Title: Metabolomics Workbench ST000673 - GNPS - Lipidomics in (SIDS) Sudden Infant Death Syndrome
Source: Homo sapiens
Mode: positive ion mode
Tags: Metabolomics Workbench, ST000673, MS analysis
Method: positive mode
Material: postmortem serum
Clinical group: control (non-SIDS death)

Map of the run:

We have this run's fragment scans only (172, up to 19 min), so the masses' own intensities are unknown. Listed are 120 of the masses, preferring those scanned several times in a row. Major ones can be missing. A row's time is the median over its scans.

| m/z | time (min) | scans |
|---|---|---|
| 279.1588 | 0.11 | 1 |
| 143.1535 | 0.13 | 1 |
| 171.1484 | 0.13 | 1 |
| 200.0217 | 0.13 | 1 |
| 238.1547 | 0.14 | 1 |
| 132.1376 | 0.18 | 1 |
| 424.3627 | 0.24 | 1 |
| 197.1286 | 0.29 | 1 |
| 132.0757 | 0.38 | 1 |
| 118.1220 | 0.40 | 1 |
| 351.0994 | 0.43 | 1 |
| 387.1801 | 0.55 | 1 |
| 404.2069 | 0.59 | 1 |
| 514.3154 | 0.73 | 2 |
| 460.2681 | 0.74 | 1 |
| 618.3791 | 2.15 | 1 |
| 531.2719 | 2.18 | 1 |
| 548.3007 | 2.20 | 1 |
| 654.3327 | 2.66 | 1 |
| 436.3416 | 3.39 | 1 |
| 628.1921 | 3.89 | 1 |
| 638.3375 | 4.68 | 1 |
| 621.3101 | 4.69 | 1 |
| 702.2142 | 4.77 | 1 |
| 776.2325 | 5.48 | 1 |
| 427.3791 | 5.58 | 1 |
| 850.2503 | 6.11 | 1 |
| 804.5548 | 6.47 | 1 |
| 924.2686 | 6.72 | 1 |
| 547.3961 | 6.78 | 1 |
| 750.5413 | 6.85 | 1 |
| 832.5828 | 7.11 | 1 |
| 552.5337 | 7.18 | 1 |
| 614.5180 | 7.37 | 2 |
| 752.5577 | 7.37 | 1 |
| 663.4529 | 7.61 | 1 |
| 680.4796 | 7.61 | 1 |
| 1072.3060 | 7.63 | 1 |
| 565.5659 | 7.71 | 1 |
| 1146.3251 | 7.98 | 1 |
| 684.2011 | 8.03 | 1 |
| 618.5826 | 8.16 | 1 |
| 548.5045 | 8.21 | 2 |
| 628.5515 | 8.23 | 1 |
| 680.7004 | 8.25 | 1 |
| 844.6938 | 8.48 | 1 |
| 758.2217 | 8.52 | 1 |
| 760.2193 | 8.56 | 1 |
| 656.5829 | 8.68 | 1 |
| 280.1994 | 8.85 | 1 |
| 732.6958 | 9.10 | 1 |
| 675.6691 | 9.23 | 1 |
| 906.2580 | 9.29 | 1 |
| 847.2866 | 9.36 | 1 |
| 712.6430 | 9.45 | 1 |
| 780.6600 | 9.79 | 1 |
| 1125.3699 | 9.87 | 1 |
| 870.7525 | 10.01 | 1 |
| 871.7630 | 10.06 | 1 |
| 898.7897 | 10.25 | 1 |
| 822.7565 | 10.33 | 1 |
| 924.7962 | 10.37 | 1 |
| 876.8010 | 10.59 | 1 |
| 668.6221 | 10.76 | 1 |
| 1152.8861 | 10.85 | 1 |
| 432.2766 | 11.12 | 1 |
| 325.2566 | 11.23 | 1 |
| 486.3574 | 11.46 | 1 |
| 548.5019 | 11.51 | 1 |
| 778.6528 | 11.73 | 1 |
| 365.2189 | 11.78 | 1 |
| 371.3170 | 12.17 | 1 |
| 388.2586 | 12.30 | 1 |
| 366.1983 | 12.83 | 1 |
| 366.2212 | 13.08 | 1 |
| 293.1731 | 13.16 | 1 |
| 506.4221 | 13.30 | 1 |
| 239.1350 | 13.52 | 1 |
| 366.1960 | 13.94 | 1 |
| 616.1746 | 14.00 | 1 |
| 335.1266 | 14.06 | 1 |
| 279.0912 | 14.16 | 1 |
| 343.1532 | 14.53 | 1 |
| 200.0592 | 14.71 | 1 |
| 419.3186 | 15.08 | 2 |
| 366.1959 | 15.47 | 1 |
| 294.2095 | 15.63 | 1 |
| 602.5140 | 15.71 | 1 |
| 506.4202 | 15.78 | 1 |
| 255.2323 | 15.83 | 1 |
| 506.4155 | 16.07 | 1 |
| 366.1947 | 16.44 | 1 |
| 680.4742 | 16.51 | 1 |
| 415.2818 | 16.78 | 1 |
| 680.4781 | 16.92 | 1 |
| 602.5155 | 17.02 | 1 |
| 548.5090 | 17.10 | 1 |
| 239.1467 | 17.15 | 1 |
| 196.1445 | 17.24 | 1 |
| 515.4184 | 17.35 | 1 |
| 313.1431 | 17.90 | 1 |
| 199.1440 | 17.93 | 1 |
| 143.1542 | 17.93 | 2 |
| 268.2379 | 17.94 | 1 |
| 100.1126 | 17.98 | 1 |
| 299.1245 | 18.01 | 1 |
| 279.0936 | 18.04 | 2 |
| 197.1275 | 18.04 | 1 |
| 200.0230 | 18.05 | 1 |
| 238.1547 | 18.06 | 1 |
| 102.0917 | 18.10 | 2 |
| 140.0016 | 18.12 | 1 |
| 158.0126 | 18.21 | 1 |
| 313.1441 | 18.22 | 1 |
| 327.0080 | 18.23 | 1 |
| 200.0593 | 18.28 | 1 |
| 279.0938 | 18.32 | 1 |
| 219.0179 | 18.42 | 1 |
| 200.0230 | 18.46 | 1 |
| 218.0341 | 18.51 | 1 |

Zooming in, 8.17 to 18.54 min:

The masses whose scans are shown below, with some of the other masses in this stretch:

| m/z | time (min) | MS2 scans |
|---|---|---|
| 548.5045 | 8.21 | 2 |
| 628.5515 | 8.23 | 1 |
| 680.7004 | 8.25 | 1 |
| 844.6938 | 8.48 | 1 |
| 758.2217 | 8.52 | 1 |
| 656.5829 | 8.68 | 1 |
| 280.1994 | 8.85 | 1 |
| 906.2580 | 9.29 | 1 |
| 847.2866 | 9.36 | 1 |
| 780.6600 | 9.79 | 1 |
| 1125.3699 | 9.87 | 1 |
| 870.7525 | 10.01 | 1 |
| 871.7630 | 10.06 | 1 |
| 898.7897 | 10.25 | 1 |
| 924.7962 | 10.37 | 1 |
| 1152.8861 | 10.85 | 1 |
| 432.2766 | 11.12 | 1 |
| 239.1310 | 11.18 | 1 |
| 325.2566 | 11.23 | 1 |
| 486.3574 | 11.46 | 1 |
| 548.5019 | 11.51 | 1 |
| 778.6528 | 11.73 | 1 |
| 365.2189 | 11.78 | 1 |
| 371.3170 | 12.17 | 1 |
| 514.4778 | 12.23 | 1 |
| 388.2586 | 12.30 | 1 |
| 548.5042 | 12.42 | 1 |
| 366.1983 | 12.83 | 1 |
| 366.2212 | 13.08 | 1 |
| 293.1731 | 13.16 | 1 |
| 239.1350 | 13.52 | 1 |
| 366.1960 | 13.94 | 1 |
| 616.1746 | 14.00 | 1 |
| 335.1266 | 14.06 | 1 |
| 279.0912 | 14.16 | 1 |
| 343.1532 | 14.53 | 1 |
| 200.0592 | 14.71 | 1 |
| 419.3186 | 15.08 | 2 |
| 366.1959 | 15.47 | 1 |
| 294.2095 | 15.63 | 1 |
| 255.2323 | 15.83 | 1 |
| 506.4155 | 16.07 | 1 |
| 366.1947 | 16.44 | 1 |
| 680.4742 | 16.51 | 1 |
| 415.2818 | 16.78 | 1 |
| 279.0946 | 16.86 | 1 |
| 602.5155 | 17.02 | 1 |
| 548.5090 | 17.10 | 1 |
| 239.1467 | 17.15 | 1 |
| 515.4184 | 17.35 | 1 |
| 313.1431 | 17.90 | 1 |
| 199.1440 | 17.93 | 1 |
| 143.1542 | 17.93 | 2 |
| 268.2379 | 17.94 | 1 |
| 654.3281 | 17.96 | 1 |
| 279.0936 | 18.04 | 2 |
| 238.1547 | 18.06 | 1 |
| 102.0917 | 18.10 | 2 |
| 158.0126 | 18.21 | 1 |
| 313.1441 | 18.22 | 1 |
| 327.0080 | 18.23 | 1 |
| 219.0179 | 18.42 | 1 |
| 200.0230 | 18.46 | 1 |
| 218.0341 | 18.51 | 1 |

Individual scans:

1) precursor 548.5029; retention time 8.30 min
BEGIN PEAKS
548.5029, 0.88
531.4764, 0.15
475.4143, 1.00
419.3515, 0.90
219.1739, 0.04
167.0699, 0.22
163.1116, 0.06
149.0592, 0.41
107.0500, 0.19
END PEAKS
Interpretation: [M+NH4]+ of C35H62O3; probably Irganox 1076, CCCCCCCCCCCCCCCCCCOC(=O)CCc1cc(C(C)(C)C)c(O)c(C(C)(C)C)c1 or a near isomer. Confidence 0.87. Class: Fatty Acyls.
Chance of each structure for C35H62O3 [M+NH4]+: Irganox 1076, CCCCCCCCCCCCCCCCCCOC(=O)CCc1cc(C(C)(C)C)c(O)c(C(C)(C)C)c1 39%; octadecyl 3-(2,3-ditert-butyl-4-hydroxyphenyl)propanoate, CCCCCCCCCCCCCCCCCCOC(=O)CCc1ccc(O)c(C(C)(C)C)c1C(C)(C)C 3%; other 58%
Fragment ions: 107.0500 C7H7O+; 149.0592 C9H9O2+; 163.1116 C11H15O+; 167.0699 C9H11O3+; 219.1739 C15H23O+; 419.3515 C27H47O3+; 475.4143 C31H55O3+ (C4H11N lost); 531.4764 C35H63O3+ (NH3 lost); 548.5029 C35H66NO3+ (precursor)

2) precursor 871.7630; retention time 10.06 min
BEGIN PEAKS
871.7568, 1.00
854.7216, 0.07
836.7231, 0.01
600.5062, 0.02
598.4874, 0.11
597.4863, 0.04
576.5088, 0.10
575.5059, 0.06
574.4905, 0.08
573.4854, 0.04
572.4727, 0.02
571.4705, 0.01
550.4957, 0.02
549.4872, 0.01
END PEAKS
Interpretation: Best ion formula, uncertain: C55H100NO6+. Confidence 0.85. Class: Glycerolipids. The selected precursor is its M+1 isotope peak.

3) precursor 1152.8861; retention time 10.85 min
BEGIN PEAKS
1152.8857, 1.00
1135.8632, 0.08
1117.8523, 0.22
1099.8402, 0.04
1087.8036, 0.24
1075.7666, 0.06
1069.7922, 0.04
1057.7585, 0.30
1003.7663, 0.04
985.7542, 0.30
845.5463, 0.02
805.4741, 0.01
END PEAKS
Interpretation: Neutral losses: NH3 to 1135.8632, H2O + NH3 to 1117.8523. Formula: undetermined. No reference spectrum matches.

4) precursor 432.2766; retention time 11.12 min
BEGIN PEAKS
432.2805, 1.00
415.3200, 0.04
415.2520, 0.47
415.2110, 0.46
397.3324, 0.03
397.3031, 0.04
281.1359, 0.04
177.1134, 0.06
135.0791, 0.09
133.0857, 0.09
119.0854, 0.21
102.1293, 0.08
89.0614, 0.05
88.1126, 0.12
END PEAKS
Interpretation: Best ion formula, uncertain: C18H42NO10+. The call may need more than this one scan. Confidence 0.70.
Fragment ions: 119.0854 C9H11+; 133.0857 C6H13O3+; 177.1134 C8H17O4+; 415.2520 C18H39O10+ (NH3 lost); 432.2805 C18H42NO10+ (precursor)

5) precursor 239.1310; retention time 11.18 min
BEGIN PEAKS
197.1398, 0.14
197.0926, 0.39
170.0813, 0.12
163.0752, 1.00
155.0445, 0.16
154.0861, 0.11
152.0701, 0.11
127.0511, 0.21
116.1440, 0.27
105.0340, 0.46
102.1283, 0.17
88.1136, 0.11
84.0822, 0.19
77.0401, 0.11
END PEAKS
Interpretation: Formula: undetermined. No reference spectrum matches.

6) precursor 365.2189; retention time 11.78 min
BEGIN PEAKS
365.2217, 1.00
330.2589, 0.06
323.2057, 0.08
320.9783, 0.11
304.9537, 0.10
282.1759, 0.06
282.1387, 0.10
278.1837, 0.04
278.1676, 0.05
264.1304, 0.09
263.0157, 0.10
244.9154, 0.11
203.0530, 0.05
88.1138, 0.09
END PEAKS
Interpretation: Formula: undetermined. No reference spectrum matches.

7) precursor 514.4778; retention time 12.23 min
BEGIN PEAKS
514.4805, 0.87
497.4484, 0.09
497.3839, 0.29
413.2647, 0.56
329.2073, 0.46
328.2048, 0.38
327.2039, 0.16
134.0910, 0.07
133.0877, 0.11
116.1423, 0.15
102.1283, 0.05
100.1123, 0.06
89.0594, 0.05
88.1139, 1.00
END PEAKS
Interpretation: Fragments with one fitting formula: 116.1423 C7H18N+, 100.1123 C6H14N+. Formula: undetermined. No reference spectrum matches.

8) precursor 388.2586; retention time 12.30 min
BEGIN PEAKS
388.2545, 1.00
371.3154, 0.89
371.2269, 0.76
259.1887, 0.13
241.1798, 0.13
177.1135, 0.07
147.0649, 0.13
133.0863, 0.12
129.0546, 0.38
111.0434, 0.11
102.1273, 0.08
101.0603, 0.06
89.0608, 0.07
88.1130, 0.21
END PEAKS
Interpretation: Fragments with one fitting formula: 102.1273 C6H16N+, 101.0603 C5H9O2+, 89.0608 C4H9O2+, 88.1130 C5H14N+. Formula: undetermined. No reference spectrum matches.

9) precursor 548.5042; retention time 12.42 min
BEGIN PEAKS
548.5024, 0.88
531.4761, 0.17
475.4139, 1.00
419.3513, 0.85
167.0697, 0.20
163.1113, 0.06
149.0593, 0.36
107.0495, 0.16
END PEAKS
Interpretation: [M+NH4]+ of C35H62O3; a weak lead is Irganox 1076, CCCCCCCCCCCCCCCCCCOC(=O)CCc1cc(C(C)(C)C)c(O)c(C(C)(C)C)c1 or something close to it. Confidence 0.54. Class: Fatty Acyls.
Fragment ions: 107.0495 C7H7O+; 149.0593 C9H9O2+; 163.1113 C11H15O+; 167.0697 C9H11O3+; 419.3513 C27H47O3+; 475.4139 C31H55O3+ (C4H11N lost); 531.4761 C35H63O3+ (NH3 lost); 548.5024 C35H66NO3+ (precursor)

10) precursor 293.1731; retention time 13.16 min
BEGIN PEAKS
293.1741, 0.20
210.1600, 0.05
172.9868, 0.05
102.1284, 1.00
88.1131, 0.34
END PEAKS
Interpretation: Fragments with one fitting formula: 102.1284 C6H16N+, 88.1131 C5H14N+. Formula: undetermined. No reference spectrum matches.

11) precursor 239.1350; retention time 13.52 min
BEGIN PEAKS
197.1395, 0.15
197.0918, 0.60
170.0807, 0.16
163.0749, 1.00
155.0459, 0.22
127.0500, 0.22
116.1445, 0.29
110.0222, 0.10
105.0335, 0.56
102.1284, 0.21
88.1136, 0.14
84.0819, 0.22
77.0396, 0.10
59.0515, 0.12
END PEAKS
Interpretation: Fragments with one fitting formula: 84.0819 C5H10N+. Possible markers: 84.0819 (lysine or pipecolate immonium). Formula: undetermined. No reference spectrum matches.

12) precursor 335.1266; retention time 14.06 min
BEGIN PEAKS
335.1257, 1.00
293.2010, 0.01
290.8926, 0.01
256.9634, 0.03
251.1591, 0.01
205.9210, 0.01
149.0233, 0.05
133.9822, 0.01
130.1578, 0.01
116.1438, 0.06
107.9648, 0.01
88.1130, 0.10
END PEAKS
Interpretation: Fragments with one fitting formula: 116.1438 C7H18N+, 88.1130 C5H14N+. Tentative formulas, best first: C13H23N2O6S+ 0.08. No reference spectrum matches.

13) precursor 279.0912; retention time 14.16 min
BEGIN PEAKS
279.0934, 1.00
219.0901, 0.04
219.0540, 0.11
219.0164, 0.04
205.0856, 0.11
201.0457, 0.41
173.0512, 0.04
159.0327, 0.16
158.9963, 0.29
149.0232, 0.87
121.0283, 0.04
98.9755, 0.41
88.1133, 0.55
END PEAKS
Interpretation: The ion is C18H16OP+. Much of the strong signal is not assigned to this ion.

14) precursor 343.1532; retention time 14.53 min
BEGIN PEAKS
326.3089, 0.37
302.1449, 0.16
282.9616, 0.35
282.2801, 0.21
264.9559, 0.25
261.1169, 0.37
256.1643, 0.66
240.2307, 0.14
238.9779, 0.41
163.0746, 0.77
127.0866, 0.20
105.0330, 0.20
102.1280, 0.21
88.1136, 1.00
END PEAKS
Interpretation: Fragments with one fitting formula: 102.1280 C6H16N+. Formula: undetermined. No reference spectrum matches.

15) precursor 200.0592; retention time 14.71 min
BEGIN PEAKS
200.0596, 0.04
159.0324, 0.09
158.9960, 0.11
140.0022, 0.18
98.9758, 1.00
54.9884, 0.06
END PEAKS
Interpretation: Likely calcium adduct ion: CaC7H14NO3+. Confidence 0.58.

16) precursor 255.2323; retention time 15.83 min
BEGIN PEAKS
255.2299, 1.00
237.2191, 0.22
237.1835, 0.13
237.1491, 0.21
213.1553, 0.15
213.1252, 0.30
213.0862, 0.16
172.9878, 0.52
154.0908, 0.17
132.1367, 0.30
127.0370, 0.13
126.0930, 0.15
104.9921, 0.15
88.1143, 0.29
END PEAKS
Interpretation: Formula: undetermined. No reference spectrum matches.

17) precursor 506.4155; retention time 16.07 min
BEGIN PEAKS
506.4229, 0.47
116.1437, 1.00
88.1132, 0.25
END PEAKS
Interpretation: Fragments with one fitting formula: 116.1437 C7H18N+, 88.1132 C5H14N+. Formula: undetermined. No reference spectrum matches.

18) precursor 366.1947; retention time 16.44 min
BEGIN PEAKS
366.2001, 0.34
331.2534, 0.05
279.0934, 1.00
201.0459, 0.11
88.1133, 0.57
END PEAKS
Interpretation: Fragments with one fitting formula: 88.1133 C5H14N+. Tentative formulas, best first: C25H24N3+ 0.25. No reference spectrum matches.

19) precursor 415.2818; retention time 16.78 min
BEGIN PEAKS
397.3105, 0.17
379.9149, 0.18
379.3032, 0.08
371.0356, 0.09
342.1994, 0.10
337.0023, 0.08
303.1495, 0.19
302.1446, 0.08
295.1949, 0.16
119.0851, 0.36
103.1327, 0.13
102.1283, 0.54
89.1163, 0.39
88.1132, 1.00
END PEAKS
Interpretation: Fragments with one fitting formula: 119.0851 C9H11+, 102.1283 C6H16N+, 88.1132 C5H14N+. Formula: undetermined. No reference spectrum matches.

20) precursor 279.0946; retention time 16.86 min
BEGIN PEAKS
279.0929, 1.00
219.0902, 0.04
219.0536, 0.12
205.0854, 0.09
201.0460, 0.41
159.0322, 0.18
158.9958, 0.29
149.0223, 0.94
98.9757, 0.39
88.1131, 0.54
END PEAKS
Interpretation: The ion is C18H16OP+. Much of the strong signal is not assigned to this ion.

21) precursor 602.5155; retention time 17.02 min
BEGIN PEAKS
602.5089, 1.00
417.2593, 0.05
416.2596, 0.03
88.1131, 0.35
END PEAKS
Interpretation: Fragments with one fitting formula: 88.1131 C5H14N+. Tentative formulas, best first: C38H68NO4+ 0.26. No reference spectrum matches.

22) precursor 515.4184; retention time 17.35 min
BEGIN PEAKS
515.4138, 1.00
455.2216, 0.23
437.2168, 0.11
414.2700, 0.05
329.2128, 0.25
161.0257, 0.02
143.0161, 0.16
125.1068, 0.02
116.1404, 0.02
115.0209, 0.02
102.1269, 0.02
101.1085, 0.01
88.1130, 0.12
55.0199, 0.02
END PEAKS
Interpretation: Fragments with one fitting formula: 125.1068 C7H13N2+, 102.1269 C6H16N+, 101.1085 C5H13N2+, 88.1130 C5H14N+. Formula: undetermined. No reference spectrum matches.

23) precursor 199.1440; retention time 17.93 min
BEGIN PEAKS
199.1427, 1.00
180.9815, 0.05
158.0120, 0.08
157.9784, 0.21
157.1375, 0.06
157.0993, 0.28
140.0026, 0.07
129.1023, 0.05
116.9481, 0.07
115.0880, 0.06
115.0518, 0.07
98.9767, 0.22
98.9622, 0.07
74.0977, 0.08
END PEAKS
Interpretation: Best ion formula, uncertain: C10H19N2O2+.

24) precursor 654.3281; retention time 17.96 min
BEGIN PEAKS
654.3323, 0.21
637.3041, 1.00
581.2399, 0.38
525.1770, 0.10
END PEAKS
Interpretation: Best ion formula, uncertain: C33H54NO8P2+. Confidence 0.51.
Chance of each structure for C33H50O8P2 [M+NH4]+: CC(C)(C)c1ccc(OP2(=O)OCC3(CO2)COP(=O)(Oc2ccc(C(C)(C)C)cc2C(C)(C)C)OC3)c(C(C)(C)C)c1 21%; other 79%
Fragment ions: 525.1770 C25H35O8P2+; 581.2399 C29H43O8P2+ (C4H11N lost); 637.3041 C33H51O8P2+ (NH3 lost); 654.3323 C33H54NO8P2+ (precursor)

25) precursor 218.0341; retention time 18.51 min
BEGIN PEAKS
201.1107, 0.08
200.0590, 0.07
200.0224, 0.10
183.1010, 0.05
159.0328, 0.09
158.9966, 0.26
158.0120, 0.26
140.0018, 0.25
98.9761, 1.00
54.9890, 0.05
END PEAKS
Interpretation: Likely calcium adduct ion: CaC6H12NO5+. Confidence 0.62.

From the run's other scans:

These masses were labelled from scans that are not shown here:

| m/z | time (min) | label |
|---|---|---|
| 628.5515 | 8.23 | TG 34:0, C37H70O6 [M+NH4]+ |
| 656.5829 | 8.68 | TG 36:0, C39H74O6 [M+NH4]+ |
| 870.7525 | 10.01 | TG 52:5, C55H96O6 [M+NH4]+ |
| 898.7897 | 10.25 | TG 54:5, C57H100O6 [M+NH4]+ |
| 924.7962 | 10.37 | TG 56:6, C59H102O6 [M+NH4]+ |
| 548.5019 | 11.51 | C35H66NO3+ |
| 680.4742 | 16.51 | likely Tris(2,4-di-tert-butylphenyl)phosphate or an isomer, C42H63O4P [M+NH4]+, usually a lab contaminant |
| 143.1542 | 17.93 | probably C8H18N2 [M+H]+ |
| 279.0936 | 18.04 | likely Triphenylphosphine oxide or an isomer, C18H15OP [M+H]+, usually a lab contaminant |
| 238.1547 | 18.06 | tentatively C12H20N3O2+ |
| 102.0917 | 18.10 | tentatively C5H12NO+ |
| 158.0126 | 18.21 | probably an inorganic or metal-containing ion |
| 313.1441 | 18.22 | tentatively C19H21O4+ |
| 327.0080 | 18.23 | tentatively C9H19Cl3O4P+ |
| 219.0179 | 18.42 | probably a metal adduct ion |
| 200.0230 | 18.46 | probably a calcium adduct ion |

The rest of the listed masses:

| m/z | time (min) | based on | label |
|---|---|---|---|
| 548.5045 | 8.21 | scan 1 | likely Irganox 1076 or an isomer, C35H62O3 [M+NH4]+, usually a lab contaminant |
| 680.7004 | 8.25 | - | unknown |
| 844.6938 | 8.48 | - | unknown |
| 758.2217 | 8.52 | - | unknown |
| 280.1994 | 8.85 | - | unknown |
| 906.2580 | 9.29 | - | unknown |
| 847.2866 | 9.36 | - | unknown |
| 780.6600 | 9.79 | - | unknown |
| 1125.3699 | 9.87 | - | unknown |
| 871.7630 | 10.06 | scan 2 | perhaps an isotope peak of C55H100NO6+ |
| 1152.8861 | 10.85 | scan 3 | unknown |
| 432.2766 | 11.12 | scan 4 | tentatively C18H42NO10+ |
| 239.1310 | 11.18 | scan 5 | unknown |
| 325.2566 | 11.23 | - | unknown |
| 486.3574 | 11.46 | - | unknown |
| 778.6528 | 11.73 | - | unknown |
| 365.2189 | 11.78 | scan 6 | unknown |
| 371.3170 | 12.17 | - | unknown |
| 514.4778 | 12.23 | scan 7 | unknown |
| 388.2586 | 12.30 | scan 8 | unknown |
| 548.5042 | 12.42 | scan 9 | tentatively Irganox 1076 or an isomer, C35H62O3 [M+NH4]+, usually a lab contaminant |
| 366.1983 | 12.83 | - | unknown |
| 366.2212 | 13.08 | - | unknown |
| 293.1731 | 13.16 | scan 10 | unknown |
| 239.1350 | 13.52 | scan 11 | unknown |
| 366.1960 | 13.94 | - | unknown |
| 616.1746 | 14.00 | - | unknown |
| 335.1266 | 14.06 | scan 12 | unknown |
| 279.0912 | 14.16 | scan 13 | probably C18H16OP+ (the spectrum may be mixed) |
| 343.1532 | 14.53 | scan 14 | unknown |
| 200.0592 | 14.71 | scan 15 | probably a calcium adduct ion |
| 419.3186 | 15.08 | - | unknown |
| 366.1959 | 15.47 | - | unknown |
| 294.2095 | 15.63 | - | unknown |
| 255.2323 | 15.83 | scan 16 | unknown |
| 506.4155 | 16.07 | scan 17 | unknown |
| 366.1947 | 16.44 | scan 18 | unknown |
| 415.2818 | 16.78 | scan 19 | unknown |
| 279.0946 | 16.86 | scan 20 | probably C18H16OP+ (the spectrum may be mixed) |
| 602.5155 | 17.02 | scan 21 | unknown |
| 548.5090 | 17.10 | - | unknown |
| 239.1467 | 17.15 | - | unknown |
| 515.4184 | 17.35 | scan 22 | unknown |
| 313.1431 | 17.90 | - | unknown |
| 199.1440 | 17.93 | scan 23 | tentatively C10H19N2O2+ |
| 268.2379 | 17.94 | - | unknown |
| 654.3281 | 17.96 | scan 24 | tentatively C33H54NO8P2+ |
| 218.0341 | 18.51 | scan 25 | probably a calcium adduct ion |